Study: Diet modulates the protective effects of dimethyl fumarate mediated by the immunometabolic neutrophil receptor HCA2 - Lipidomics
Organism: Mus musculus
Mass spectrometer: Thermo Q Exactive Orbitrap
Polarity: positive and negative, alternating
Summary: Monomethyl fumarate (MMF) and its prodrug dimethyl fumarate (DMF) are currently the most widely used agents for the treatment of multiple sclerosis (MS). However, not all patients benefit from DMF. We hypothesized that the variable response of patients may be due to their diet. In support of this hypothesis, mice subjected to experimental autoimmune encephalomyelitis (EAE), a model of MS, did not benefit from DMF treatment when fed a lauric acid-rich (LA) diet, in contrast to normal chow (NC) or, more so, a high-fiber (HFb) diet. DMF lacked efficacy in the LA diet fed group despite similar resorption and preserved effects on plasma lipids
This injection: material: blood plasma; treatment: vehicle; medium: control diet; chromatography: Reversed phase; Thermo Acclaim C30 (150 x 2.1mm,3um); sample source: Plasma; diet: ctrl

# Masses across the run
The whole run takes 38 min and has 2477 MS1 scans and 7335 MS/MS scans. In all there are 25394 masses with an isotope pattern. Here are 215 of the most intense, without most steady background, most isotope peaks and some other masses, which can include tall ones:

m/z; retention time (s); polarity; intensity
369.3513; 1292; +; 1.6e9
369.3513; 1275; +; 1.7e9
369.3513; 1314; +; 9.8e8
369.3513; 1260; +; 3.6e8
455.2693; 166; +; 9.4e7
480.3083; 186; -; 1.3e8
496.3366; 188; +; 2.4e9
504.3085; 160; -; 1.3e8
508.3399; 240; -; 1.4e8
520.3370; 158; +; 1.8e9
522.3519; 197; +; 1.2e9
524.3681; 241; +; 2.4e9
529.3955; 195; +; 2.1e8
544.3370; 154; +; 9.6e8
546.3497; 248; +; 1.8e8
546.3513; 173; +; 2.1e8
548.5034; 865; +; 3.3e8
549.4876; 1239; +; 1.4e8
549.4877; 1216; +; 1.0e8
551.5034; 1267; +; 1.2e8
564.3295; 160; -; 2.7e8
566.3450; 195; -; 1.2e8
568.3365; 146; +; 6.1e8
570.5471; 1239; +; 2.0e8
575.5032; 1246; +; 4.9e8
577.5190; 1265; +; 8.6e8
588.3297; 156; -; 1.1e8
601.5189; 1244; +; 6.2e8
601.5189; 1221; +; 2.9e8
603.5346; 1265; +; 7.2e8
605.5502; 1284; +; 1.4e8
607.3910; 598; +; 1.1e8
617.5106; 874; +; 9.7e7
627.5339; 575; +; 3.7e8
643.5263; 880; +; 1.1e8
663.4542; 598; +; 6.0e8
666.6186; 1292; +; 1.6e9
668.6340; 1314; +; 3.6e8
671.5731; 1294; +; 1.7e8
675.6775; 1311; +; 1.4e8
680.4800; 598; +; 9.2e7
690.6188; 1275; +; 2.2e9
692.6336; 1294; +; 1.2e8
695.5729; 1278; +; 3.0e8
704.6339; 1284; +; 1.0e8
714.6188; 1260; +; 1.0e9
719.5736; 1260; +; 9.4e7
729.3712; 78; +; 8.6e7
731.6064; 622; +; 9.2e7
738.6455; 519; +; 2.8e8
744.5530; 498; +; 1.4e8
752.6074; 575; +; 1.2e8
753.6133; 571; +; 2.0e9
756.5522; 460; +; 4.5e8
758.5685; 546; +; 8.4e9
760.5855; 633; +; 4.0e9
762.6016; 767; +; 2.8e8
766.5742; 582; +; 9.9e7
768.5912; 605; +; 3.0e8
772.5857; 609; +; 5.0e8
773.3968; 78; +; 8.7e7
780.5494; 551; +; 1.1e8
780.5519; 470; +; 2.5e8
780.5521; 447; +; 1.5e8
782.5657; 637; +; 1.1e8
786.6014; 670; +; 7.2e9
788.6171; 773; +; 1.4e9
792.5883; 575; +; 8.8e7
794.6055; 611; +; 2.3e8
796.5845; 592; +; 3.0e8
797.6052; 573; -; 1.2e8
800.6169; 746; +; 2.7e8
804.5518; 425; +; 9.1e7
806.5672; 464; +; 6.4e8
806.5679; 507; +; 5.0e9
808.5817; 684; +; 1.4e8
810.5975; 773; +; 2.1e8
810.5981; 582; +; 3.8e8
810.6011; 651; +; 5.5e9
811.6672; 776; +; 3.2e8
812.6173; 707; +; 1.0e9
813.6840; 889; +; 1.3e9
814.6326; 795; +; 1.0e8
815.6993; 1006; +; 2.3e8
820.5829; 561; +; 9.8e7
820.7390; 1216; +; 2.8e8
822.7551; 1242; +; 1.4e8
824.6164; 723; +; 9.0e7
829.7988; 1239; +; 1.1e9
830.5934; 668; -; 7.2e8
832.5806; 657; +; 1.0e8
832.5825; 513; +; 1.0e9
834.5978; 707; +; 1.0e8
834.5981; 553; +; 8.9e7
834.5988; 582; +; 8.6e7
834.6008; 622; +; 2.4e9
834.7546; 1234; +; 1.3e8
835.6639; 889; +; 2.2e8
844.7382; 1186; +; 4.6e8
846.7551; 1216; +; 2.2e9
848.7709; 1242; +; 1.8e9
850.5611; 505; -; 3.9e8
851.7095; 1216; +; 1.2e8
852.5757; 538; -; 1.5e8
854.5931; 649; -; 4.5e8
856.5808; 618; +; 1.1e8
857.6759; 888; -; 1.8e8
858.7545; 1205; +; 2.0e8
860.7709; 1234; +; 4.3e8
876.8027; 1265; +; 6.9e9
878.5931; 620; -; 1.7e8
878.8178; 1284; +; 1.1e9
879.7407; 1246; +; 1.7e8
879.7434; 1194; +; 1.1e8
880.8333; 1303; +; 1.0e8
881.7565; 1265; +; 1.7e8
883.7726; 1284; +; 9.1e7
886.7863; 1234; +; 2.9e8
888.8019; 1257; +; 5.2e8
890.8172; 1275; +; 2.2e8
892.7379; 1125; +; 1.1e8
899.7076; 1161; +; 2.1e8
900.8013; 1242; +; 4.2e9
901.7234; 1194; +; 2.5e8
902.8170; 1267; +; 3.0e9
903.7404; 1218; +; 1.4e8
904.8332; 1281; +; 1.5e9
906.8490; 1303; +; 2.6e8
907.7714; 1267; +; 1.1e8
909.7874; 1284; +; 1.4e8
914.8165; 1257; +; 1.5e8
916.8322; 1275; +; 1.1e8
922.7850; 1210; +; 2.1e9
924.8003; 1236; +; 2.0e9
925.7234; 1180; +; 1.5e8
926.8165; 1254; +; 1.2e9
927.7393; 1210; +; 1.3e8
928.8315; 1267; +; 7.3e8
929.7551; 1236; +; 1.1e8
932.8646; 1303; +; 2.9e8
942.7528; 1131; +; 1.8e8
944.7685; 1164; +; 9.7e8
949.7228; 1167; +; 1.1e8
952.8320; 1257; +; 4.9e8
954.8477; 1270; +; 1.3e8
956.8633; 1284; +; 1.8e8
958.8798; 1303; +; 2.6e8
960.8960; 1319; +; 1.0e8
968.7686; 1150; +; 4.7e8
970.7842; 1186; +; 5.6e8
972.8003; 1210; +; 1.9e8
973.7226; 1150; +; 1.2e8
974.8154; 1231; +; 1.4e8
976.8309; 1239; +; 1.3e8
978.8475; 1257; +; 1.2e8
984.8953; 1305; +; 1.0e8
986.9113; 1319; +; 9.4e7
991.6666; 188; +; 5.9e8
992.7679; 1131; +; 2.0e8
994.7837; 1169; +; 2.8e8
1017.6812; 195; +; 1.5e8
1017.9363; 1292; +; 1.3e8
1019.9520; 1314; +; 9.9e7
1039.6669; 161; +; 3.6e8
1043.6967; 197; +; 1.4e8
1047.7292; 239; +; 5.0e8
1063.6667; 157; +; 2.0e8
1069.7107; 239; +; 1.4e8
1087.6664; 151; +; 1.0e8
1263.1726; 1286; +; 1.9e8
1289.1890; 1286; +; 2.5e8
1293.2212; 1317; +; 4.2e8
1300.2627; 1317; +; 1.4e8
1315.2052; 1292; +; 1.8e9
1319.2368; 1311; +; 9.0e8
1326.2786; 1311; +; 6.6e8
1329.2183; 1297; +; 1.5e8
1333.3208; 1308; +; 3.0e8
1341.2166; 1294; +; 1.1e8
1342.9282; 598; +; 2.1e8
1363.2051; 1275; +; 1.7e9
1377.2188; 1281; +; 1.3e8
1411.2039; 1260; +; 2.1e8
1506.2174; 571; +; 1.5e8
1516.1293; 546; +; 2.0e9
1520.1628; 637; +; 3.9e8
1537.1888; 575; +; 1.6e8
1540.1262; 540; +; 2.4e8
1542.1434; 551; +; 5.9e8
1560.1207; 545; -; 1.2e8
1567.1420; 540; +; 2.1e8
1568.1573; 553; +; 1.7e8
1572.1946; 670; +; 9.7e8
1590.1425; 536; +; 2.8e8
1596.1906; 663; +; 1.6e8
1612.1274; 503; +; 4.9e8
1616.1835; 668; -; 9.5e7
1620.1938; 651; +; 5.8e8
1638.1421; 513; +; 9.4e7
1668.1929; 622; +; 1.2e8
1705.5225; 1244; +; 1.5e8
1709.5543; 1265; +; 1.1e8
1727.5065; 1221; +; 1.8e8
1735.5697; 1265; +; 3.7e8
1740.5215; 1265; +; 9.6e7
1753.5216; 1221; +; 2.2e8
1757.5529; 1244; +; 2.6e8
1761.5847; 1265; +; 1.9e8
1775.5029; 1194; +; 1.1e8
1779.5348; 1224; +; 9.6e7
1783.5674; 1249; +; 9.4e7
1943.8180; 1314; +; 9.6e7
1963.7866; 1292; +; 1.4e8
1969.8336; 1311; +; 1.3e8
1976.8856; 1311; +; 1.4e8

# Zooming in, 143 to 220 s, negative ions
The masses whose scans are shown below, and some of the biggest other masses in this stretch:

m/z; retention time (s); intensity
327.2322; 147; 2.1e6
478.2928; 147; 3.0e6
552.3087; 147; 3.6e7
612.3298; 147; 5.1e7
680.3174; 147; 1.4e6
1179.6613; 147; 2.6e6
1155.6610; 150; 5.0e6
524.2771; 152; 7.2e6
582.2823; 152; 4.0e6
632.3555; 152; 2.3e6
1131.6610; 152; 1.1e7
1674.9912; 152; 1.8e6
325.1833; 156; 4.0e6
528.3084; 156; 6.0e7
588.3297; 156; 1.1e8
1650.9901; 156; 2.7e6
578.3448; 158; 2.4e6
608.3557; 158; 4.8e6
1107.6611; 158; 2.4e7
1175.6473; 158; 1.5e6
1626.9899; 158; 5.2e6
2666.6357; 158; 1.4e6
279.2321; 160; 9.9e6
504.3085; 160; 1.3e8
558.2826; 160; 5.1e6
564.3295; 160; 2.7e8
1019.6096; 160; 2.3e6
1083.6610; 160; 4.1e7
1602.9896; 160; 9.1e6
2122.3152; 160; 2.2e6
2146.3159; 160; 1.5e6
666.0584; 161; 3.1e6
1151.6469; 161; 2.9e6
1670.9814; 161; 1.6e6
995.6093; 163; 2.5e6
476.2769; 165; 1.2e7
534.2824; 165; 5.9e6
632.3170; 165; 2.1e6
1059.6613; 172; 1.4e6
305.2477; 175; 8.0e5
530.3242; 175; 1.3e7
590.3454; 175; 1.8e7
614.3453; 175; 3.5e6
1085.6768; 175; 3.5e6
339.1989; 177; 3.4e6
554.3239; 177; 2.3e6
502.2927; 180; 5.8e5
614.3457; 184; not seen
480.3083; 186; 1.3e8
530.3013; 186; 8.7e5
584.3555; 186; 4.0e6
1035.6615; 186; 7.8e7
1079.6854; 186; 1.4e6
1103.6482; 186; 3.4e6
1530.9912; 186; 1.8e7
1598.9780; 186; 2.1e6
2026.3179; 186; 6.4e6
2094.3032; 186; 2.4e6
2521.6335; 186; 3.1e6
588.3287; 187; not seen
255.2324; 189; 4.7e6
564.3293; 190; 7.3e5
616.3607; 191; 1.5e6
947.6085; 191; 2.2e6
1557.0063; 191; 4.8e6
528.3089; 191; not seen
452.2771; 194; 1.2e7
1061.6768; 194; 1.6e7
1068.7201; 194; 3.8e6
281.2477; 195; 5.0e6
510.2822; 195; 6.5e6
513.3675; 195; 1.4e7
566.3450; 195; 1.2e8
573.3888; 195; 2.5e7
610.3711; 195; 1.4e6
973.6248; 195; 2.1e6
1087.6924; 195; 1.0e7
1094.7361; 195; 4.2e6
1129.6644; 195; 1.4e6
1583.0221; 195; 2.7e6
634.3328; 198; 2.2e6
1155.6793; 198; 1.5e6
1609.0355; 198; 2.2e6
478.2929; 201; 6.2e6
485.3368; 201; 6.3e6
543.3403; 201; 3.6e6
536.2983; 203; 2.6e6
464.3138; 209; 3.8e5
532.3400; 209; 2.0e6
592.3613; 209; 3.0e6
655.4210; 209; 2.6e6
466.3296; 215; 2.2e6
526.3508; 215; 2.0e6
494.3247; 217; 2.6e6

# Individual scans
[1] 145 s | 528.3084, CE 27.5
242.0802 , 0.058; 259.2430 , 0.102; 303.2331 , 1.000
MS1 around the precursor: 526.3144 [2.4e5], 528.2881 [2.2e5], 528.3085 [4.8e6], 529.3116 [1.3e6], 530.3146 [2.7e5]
Ion C27H47NO7P-, likely [M-H]- of C27H48NO7P; structure open. (p = 0.99).
Annotated peaks: 303.2331 C20H31O2-; 259.2430 C19H31-; 242.0802 C7H17NO6P-

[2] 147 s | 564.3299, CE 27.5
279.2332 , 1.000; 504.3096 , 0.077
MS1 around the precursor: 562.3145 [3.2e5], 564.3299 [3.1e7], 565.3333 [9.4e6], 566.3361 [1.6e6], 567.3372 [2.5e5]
Ion C27H51NO9P-, likely [M+HCOO]- of C26H50NO7P; structure open. (p = 1.00). Class: Glycerophospholipids.
Annotated peaks: 504.3096 C25H47NO7P- (loss of C2H4O2); 279.2332 C18H31O2-

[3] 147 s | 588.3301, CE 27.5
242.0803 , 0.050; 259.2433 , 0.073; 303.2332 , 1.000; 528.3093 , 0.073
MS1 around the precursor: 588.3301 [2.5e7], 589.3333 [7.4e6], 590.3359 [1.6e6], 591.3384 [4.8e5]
Level 3: LPC 20:4 | C28H50NO7P | [M+HCOO]-.
Annotated peaks: 528.3093 C27H47NO7P- (loss of C2H4O2); 303.2332 C20H31O2-; 259.2433 C19H31-; 242.0803 C7H17NO6P-

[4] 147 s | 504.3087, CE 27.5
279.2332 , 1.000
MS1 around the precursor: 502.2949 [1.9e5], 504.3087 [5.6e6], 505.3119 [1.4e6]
Ion C25H47NO7P-, likely [M-H]- of C25H48NO7P; structure open. (p = 0.99).
Chance of each structure for C25H48NO7P [M-H]-: 13% CCCCCC=CCC=CCCCCCCCC(=O)OCC(O)COP(=O)(O)OCCN(C)C (in silico); 13% CCCCCC=CCC=CCCCCCCCC(=O)OC(CO)COP(=O)(O)OCCN(C)C; 74% none of these
Annotated peaks: 279.2332 C18H31O2-

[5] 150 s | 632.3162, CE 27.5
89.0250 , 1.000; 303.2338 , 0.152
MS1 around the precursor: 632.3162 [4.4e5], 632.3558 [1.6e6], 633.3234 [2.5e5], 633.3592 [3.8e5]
Tentative composition C28H52NNaO11P-. Another ion of the same compound would help confirm this. (p = 0.70) The spectrum may be mixed.
Annotated peaks: 89.0250 C3H5O3-

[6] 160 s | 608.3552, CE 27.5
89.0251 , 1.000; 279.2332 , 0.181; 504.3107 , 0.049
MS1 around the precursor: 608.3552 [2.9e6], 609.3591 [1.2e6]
Candidate ion formulas, none certain: C29H55NO10P-, score 0.72; C31H50N3O9-, score 0.08. The first would be C29H56NO10P as [M-H]-. If C29H55NO10P-: fragment formulas: 504.3107 C25H47NO7P-, 279.2332 C18H31O2-, 89.0251 C3H5O3-.

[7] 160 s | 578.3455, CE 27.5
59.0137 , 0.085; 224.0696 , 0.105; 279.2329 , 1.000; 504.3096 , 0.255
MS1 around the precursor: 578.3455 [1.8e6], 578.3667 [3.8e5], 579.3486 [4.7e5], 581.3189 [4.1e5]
Probably LPC 18:2, C26H50NO7P, as [M+CH3COO]-. (p = 0.86).
Annotated peaks: 504.3096 C25H47NO7P- (loss of C3H6O2); 279.2329 C18H31O2-; 224.0696 C7H15NO5P-; 59.0137 C2H3O2-

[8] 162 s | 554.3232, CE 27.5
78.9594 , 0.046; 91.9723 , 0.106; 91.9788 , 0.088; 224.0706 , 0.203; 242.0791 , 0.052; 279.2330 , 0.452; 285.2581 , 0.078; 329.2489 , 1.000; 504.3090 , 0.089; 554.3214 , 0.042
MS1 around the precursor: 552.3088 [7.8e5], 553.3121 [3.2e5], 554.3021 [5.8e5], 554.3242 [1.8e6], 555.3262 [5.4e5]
Tentative composition C29H49NO7P-. (p = 0.75).
Annotated peaks: 554.3214 C29H49NO7P- precursor; 504.3090 C25H47NO7P- (loss of C4H2); 329.2489 C22H33O2-; 285.2581 C21H33-; 279.2330 C18H31O2-; 242.0791 C7H17NO6P-; 224.0706 C7H15NO5P-; 78.9594 O3P-

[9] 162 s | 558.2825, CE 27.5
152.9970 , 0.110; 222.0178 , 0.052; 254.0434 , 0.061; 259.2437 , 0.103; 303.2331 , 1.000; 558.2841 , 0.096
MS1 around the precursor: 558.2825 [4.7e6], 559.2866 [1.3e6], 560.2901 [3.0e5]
Ion C27H45NO9P-, likely [M-H]- of C27H46NO9P; structure open. (p = 0.72).
Chance of each structure for C27H46NO9P [M-H]-: 8% CCCCCC=CCC=CCC=CCC=CCCCC(=O)OCC(O)COP(=O)(O)OCC(N)C(=O)OC (in silico); 7% CCCCCC=CCC=CCC=CCC=CCCCC(=O)OC(CO)COP(=O)(O)OCC(N)C(=O)OC (in silico); 85% none of these
Annotated peaks: 558.2841 C27H45NO9P- precursor; 303.2331 C20H31O2-; 259.2437 C19H31-; 254.0434 C7H13NO7P-; 222.0178 C6H9NO6P-; 152.9970 C3H6O5P-

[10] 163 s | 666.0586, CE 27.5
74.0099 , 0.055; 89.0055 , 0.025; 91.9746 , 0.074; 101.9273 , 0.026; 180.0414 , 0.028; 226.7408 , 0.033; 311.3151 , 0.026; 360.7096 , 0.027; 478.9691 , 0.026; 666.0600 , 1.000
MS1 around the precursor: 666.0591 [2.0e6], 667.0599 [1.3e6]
Likely inorganic or metal-containing ion. (p = 0.65)

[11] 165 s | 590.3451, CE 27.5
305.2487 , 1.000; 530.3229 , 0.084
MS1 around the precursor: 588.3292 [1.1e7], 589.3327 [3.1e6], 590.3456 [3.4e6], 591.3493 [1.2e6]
[M+HCOO]- of LPC 20:3, C28H52NO7P (rule-based lipid annotation). The chain is known only by its carbons and double bonds.
Annotated peaks: 530.3229 C27H49NO7P- (loss of C2H4O2); 305.2487 C20H33O2-

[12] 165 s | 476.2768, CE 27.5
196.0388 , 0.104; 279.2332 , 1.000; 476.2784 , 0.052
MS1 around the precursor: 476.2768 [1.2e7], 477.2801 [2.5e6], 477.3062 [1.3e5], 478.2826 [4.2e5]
LPE 18:2, C23H44NO7P, [M-H]-; lysophosphatidylethanolamine by its class-specific fragments.
Annotated peaks: 476.2784 C23H43NO7P- precursor; 279.2332 C18H31O2-; 196.0388 C5H11NO5P-

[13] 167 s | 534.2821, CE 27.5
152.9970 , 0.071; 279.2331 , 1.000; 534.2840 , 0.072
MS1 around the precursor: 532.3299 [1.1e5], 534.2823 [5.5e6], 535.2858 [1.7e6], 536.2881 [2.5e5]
Ion C25H45NO9P-, likely [M-H]- of C25H46NO9P; structure open. (p = 0.83).
Chance of each structure for C25H46NO9P [M-H]-: 14% CCCCCC=CCC=CCCCCCCCC(=O)OCC(O)COP(=O)(O)OCC(N)C(=O)OC (in silico); 4% CCCCCC=CCC=CCCCCCCCC(=O)OC(CO)COP(=O)(O)OCC(N)C(=O)OC (in silico); 82% none of these
Annotated peaks: 534.2840 C25H45NO9P- precursor; 279.2331 C18H31O2-; 152.9970 C3H6O5P-

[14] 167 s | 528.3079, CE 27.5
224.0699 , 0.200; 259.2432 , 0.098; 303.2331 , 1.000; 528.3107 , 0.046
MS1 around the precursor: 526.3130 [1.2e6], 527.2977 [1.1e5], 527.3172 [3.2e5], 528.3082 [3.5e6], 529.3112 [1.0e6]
The ion is C27H47NO7P-. (p = 1.00).
Annotated peaks: 528.3107 C27H47NO7P- precursor; 303.2331 C20H31O2-; 259.2432 C19H31-; 224.0699 C7H15NO5P-

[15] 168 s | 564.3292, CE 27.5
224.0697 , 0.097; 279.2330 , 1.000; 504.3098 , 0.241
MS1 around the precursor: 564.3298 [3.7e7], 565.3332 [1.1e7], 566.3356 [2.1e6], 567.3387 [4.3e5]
Comes out with scan 7, and together they fit one molecule, C26H50NO7P, as [M+CH3COO]- there and [M+HCOO]- here. Fragments are those of a lysophosphatidylcholine. Mass fits LPC 18:2, C26H50NO7P, as [M+HCOO]-. Double-bond position and branching are not determined.
Annotated peaks: 504.3098 C25H47NO7P- (loss of C2H4O2); 279.2330 C18H31O2-; 224.0697 C7H15NO5P-

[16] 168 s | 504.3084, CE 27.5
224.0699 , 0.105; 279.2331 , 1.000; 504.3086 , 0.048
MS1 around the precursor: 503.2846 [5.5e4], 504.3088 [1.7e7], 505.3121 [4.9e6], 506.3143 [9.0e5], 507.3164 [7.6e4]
Ion C25H47NO7P-, likely [M-H]- of C25H48NO7P; structure open. (p = 0.99).
Chance of each structure for C25H48NO7P [M-H]-: 13% CCCCCC=CCC=CCCCCCCCC(=O)OCC(O)COP(=O)(O)OCCN(C)C (in silico); 13% CCCCCC=CCC=CCCCCCCCC(=O)OC(CO)COP(=O)(O)OCCN(C)C; 74% none of these
Annotated peaks: 504.3086 C25H47NO7P- precursor; 279.2331 C18H31O2-; 224.0699 C7H15NO5P-

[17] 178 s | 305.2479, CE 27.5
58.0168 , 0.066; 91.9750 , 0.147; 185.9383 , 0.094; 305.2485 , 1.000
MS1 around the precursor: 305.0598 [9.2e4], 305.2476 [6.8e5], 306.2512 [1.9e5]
This mass peaks at the same time as that of scan 11, which has this ion among its fragments, so it may be a piece broken off in the ion source. Without that clue: Tentative composition C20H33O2-.

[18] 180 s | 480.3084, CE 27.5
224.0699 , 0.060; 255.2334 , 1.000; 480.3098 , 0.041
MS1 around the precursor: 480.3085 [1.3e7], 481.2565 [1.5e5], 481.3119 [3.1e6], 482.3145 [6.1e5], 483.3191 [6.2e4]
The ion is C23H47NO7P-. (p = 1.00).
Annotated peaks: 480.3098 C23H47NO7P- precursor; 255.2334 C16H31O2-; 224.0699 C7H15NO5P-

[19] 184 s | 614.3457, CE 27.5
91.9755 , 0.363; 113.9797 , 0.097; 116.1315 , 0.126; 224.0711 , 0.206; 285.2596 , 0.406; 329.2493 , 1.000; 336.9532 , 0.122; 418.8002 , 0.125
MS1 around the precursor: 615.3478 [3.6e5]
A weak lead: LPC 22:5, C30H52NO7P, [M+HCOO]-. A better scan would help confirm this. (p = 0.65).
Annotated peaks: 329.2493 C22H33O2-; 285.2596 C21H33-

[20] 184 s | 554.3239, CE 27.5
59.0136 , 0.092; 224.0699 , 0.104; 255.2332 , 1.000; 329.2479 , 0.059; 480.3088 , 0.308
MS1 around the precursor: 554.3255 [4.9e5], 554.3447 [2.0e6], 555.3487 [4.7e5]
Candidate ion formulas, none certain: C31H44N3O6-, score 0.20. Small ions: 59.0136 C2H3O2-. The spectrum may be mixed.

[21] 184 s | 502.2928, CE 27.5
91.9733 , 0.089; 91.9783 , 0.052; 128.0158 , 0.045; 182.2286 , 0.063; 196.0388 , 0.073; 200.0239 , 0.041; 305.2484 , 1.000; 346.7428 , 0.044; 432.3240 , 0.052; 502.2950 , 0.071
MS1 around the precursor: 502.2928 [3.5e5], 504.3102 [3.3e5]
lysophosphatidylethanolamine; LPE 20:3; C25H46NO7P; [M-H]-.
Annotated peaks: 502.2950 C25H45NO7P- precursor; 305.2484 C20H33O2-; 196.0388 C5H11NO5P-

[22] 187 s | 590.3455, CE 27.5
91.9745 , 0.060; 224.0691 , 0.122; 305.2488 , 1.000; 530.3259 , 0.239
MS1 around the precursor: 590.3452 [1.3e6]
Fragments are those of a lysophosphatidylcholine. Mass fits LPC 20:3, C28H52NO7P, as [M+HCOO]-.
Annotated peaks: 530.3259 C27H49NO7P- (loss of C2H4O2); 305.2488 C20H33O2-; 224.0691 C7H15NO5P-

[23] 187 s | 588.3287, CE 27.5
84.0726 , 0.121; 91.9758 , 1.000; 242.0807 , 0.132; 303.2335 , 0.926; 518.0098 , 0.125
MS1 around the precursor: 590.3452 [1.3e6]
The ion is C27H52NNaO9P-. Another ion of the same compound would help confirm this. (p = 0.95)

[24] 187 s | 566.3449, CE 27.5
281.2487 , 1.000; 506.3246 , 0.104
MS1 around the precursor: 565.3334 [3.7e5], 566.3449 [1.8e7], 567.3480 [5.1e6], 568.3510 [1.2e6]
Level 3: LPC 18:1 | C26H52NO7P | [M+HCOO]-. The chain is known only by its carbons and double bonds.
Annotated peaks: 506.3246 C25H49NO7P- (loss of C2H4O2); 281.2487 C18H33O2-

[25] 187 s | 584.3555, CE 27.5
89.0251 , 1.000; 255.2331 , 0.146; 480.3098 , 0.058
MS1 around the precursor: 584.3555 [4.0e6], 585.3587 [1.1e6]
A weak lead: LPC 18:0;O, C26H54NO8P, [M+HCOO]-. A better scan would help confirm this. (p = 0.64).
Annotated peaks: 480.3098 C23H47NO7P-; 255.2331 C16H31O2-; 89.0251 C3H5O3-

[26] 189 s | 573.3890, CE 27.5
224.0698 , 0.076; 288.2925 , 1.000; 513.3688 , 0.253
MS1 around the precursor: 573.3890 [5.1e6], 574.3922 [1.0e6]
Candidate ion formulas, none certain: C33H53N2O6-, score 0.08. Losses from the precursor: C2H4O2 to 513.3688.

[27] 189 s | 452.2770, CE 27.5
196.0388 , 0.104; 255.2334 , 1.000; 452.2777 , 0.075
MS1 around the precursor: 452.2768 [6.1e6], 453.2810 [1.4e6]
lysophosphatidylethanolamine; LPE 16:0; C21H44NO7P; [M-H]-. The spectrum gives chain length, not branching or attachment site.
Annotated peaks: 452.2777 C21H43NO7P- precursor; 255.2334 C16H31O2-; 196.0388 C5H11NO5P-

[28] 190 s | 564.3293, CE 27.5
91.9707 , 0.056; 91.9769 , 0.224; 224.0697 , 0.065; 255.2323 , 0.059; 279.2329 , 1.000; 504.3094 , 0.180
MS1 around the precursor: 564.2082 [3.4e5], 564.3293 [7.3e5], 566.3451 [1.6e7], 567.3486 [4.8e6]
Lipid: LPC 18:2 (C26H50NO7P, [M+HCOO]-).
Annotated peaks: 504.3094 C25H47NO7P- (loss of C2H4O2); 279.2329 C18H31O2-; 255.2323 C16H31O2-; 224.0697 C7H15NO5P-

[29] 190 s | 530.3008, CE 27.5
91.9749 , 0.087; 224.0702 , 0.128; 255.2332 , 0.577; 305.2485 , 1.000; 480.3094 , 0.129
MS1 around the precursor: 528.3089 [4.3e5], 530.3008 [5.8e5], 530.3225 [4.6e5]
Probably LPC 16:0, C24H50NO7P, as [M+Cl]-. (p = 0.86).
Annotated peaks: 255.2332 C16H31O2-

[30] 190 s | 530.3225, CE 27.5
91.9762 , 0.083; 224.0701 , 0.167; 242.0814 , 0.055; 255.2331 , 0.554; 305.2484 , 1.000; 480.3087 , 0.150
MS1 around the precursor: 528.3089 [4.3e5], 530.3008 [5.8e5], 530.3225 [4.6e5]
Comes out with scan 22, whose fragments include this mass, so it may be a piece formed before the scan. Without that clue: Ion C27H49NO7P-, likely [M-H]- of C27H50NO7P; structure open. A better scan would help confirm this. (p = 0.80) The spectrum may be mixed.
Chance of each structure for C27H50NO7P [M-H]-: 8% CCCCCCCCC=CCC=CCC=CCCCC(=O)OCC(O)COP(=O)(O)OCCN(C)C (in silico); 92% none of these
Annotated peaks: 480.3087 C23H47NO7P- (loss of C4H2); 305.2484 C20H33O2-; 255.2331 C16H31O2-; 224.0701 C7H15NO5P-

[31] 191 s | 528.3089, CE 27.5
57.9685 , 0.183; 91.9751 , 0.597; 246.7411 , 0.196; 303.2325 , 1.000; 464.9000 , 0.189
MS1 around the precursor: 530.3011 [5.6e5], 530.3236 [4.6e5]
Tentative composition C27H47NO7P-. Another ion of the same compound would help confirm this.

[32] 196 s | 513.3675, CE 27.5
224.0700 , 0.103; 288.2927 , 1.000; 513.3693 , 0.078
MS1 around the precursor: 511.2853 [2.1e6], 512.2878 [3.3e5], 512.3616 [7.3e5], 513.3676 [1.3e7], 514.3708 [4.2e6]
Candidate ion formulas, none certain: C24H54N2O7P-, score 0.42.

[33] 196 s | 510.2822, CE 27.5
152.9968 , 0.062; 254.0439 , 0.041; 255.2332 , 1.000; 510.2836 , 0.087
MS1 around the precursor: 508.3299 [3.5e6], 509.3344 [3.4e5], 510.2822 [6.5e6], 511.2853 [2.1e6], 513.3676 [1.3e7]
Ion C23H45NO9P-, likely [M-H]- of C23H46NO9P; structure open. (p = 0.89).
Chance of each structure for C23H46NO9P [M-H]-: 16% CCCCCCCCCCCCCCCC(=O)OCC(O)COP(=O)(O)OCC(N)C(=O)OC (in silico); 3% CCCCCCCCCCCCCCCC(=O)OCC(COP(=O)(O)OCC(N)C(=O)O)OC (in silico); 81% none of these
Annotated peaks: 510.2836 C23H45NO9P- precursor; 255.2332 C16H31O2-; 254.0439 C7H13NO7P-; 152.9968 C3H6O5P-

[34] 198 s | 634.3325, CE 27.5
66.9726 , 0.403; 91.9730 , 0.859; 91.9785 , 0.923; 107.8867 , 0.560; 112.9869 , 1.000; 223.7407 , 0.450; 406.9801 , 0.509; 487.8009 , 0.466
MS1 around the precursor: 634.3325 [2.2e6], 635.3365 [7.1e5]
Elutes with scan 24, and the two masses fit one molecule, C26H52NO7P, as [M+HCOO]- there and [M+HCOO+HCOONa]- here. The ion is then C28H54NNaO11P-.

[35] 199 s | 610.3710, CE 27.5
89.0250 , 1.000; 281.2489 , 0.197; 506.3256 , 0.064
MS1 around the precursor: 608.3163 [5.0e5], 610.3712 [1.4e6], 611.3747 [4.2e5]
Candidate ion formulas, none certain: C33H57NO5PS-, score 0.76; C31H52N3O9-, score 0.13. The first would be C33H58NO5PS as [M-H]-. Small ions: 89.0250 C3H5O3-.

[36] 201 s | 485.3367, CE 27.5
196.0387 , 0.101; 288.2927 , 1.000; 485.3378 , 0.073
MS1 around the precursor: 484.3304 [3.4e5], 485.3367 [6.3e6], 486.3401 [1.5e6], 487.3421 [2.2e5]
Candidate ion formulas, none certain: C22H50N2O7P-, score 0.44.

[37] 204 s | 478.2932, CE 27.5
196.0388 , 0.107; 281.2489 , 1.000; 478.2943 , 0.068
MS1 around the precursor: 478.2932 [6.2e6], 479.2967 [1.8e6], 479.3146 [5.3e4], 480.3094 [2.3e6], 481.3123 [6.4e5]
Lipid: LPE 18:1 (C23H46NO7P, [M-H]-).
Annotated peaks: 478.2943 C23H45NO7P- precursor; 281.2489 C18H33O2-; 196.0388 C5H11NO5P-

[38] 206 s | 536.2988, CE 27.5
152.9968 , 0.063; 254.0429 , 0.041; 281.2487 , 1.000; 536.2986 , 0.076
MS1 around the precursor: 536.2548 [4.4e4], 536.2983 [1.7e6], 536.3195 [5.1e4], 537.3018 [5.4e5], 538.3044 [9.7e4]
Tentatively CCCCCCCCC=CCCCCCCCC(=O)OCC(O)COP(=O)(O)OCC(N)C(=O)OC or a related isomer (C25H48NO9P, [M-H]-). (p = 0.50). Class: Glycerophospholipids.
Chance of each structure for C25H48NO9P [M-H]-: 35% CCCCCCCCC=CCCCCCCCC(=O)OCC(O)COP(=O)(O)OCC(N)C(=O)OC; 8% CCCCCCCCC=CCCCCCCCC(=O)OC(COC)COP(=O)(O)OCC(N)C(=O)O; 7% CCCCCCCCC=CCCCCCCCC(=O)OCC(COC)OP(=O)(O)OCC(N)C(=O)O; 5% CCCCCCCCC=CCCCCCCCC(=O)OCC(COP(=O)(O)OCC(N)C(=O)O)OC; 45% none of these
Annotated peaks: 536.2986 C25H47NO9P- precursor; 281.2487 C18H33O2-; 254.0429 C7H13NO7P-; 152.9968 C3H6O5P-

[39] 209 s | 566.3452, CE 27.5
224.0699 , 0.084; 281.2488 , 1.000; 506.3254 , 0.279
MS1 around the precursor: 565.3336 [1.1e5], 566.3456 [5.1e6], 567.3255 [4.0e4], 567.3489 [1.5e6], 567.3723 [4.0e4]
LPC 18:1, C26H52NO7P, [M+HCOO]-; lysophosphatidylcholine by its class-specific fragments.
Annotated peaks: 506.3254 C25H49NO7P- (loss of C2H4O2); 281.2488 C18H33O2-; 224.0699 C7H15NO5P-

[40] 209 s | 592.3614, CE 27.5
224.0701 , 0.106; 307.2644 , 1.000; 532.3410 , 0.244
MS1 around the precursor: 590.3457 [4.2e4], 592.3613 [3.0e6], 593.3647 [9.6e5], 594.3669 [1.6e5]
Fragments are those of a lysophosphatidylcholine. Mass fits LPC 20:2, C28H54NO7P, as [M+HCOO]-.
Annotated peaks: 532.3410 C27H51NO7P- (loss of C2H4O2); 307.2644 C20H35O2-; 224.0701 C7H15NO5P-

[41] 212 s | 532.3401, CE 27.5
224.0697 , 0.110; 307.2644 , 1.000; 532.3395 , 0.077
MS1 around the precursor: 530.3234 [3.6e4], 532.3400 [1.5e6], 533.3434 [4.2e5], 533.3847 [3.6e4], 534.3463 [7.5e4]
Elutes with scan 40, whose fragments include this mass, so it may be a piece broken off in the ion source. Without that clue: Ion C27H51NO7P-, likely [M-H]- of C27H52NO7P; structure open. (p = 0.84).
Chance of each structure for C27H52NO7P [M-H]-: 20% CCCCCC=CCC=CCCCCCCCCCC(=O)OCC(O)COP(=O)(O)OCCN(C)C (in silico); 80% none of these
Annotated peaks: 532.3395 C27H51NO7P- precursor; 307.2644 C20H35O2-; 224.0697 C7H15NO5P-

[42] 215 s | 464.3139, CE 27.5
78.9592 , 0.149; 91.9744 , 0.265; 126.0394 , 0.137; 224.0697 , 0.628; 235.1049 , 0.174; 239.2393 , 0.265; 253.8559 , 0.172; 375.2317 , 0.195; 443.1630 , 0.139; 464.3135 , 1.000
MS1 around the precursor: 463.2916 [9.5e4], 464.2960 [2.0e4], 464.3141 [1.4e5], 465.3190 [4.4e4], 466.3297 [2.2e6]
Candidate ion formulas, none certain: C23H47NO6P-, score 0.69. The first would be C23H48NO6P as [M-H]-. If C23H47NO6P-: fragment formulas: 375.2317 C19H36O5P-, 239.2393 C16H31O-, 224.0697 C7H15NO5P-, 78.9592 O3P-.

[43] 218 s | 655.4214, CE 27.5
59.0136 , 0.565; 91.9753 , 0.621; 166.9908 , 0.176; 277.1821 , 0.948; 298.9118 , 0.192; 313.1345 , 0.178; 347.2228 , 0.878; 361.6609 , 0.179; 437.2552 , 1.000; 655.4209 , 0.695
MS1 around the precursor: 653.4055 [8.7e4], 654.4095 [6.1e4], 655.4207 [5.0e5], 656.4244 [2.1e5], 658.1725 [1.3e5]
Tentatively CC(C)(C)c1cc(CCC(=O)OCC(CO)(CO)COC(=O)CCc2cc(C(C)(C)C)c(O)c(C(C)(C)C)c2)cc(C(C)(C)C)c1O or a related isomer (C39H60O8, [M-H]-). (p = 0.52).
Chance of each structure for C39H60O8 [M-H]-: 44% CC(C)(C)c1cc(CCC(=O)OCC(CO)(CO)COC(=O)CCc2cc(C(C)(C)C)c(O)c(C(C)(C)C)c2)cc(C(C)(C)C)c1O; 56% none of these
Annotated peaks: 655.4209 C39H59O8- precursor; 437.2552 C24H37O7-; 347.2228 C21H31O4-; 277.1821 C17H25O3-; 59.0136 C2H3O2-

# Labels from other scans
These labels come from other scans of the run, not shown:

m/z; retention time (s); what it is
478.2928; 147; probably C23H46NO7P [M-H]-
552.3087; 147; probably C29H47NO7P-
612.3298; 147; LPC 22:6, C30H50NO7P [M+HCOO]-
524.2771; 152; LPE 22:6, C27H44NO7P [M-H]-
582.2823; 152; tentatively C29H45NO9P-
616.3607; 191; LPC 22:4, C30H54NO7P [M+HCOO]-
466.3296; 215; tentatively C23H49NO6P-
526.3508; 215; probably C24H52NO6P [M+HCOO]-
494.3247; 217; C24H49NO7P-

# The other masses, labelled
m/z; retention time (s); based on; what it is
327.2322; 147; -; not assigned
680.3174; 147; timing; probably [M+HCOO+HCOONa]- of the molecule that gives 612.3298 (LPC 22:6)
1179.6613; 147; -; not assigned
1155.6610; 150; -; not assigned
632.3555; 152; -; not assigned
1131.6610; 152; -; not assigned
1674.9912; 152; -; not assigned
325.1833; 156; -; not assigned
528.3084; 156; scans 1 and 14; probably C27H48NO7P [M-H]-
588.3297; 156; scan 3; LPC 20:4, C28H50NO7P [M+HCOO]-
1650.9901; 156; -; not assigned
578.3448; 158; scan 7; likely LPC 18:2, C26H50NO7P [M+CH3COO]-
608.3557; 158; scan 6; not assigned
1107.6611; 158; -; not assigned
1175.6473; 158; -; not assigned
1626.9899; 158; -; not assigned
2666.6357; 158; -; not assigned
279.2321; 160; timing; probably an in-source fragment of the molecule that gives 564.3295 (LPC 18:2)
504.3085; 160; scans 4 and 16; probably C25H48NO7P [M-H]-
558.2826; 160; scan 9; probably C27H46NO9P [M-H]-
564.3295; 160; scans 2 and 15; LPC 18:2, C26H50NO7P [M+HCOO]-
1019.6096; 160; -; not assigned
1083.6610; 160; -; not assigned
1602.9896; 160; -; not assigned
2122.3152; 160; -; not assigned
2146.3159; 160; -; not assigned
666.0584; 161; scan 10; probably an inorganic or metal-containing ion
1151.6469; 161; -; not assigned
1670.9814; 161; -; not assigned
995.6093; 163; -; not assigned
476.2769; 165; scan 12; LPE 18:2, C23H44NO7P [M-H]-
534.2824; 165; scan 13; probably C25H46NO9P [M-H]-
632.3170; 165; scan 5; tentatively C28H52NNaO11P- (the spectrum may be mixed)
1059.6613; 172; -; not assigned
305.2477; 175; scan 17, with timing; C20H33O2-, probably an in-source fragment of the molecule that gives 590.3454 (LPC 20:3)
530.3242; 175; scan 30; probably C27H50NO7P [M-H]- (the spectrum may be mixed)
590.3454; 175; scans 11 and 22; LPC 20:3, C28H52NO7P [M+HCOO]-
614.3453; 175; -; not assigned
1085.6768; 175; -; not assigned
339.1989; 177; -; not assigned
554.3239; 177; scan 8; tentatively C29H49NO7P-
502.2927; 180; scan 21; LPE 20:3, C25H46NO7P [M-H]-
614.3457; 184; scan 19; tentatively LPC 22:5, C30H52NO7P [M+HCOO]- (not in the survey scan, so doubtful)
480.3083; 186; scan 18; C23H47NO7P-
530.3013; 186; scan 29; likely LPC 16:0, C24H50NO7P [M+Cl]-
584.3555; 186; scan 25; tentatively LPC 18:0;O, C26H54NO8P [M+HCOO]-
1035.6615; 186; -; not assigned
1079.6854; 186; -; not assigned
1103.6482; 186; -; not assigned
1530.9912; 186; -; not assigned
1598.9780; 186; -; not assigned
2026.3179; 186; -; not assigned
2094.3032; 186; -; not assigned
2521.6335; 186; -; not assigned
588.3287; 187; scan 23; probably C27H52NNaO9P- (not in the survey scan, so doubtful)
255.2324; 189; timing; probably an in-source fragment of the molecule that gives 584.3555 (tentatively LPC 18:0;O)
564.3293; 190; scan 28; LPC 18:2, C26H50NO7P [M+HCOO]-
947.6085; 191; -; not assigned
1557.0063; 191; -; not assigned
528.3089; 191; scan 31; tentatively C27H47NO7P- (not in the survey scan, so doubtful)
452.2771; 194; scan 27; LPE 16:0, C21H44NO7P [M-H]-
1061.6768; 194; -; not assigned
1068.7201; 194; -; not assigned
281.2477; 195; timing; probably an in-source fragment of the molecule that gives 566.3450 (LPC 18:1)
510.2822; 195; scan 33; probably C23H46NO9P [M-H]-
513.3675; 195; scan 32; not assigned
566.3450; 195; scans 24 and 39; LPC 18:1, C26H52NO7P [M+HCOO]-
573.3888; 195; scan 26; not assigned
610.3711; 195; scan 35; not assigned
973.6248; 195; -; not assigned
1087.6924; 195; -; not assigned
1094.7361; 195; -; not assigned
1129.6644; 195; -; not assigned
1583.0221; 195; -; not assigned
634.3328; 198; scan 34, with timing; probably [M+HCOO+HCOONa]- of the molecule that gives 566.3450 (LPC 18:1)
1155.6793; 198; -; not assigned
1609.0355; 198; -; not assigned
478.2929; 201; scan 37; LPE 18:1, C23H46NO7P [M-H]-
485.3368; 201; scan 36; not assigned
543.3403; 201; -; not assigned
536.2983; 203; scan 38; tentatively CCCCCCCCC=CCCCCCCCC(=O)OCC(O)COP(=O)(O)OCC(N)C(=O)OC or an isomer, C25H48NO9P [M-H]-
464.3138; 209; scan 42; not assigned
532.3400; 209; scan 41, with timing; C27H51NO7P-, probably an in-source fragment of the molecule that gives 592.3613 (LPC 20:2)
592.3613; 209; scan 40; LPC 20:2, C28H54NO7P [M+HCOO]-
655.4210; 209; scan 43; tentatively CC(C)(C)c1cc(CCC(=O)OCC(CO)(CO)COC(=O)CCc2cc(C(C)(C)C)c(O)c(C(C)(C)C)c2)cc(C(C)(C)C)c1O or an isomer, C39H60O8 [M-H]-, usually a lab contaminant

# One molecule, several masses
- At 147 s, 2 masses probably come from one molecule, LPC 22:6 (C30H50NO7P): 612.3298 [M+HCOO]- and 680.3174 [M+HCOO+HCOONa]-.
- At 160 s, 2 masses probably come from one molecule, LPC 18:2 (C26H50NO7P): 564.3295 [M+HCOO]- and 279.2321 fragment.
- At 175 s, 2 masses probably come from one molecule, LPC 20:3 (C28H52NO7P): 590.3454 [M+HCOO]- and 305.2477 fragment.
- At 186 s, 2 masses probably come from one molecule, tentatively LPC 18:0;O (C26H54NO8P): 584.3555 [M+HCOO]- and 255.2324 fragment.
- At 195 s, 3 masses probably come from one molecule, LPC 18:1 (C26H52NO7P): 566.3450 [M+HCOO]-, 634.3328 [M+HCOO+HCOONa]- and 281.2477 fragment.
- At 209 s, 2 masses probably come from one molecule, LPC 20:2 (C28H54NO7P): 592.3613 [M+HCOO]- and 532.3400 fragment.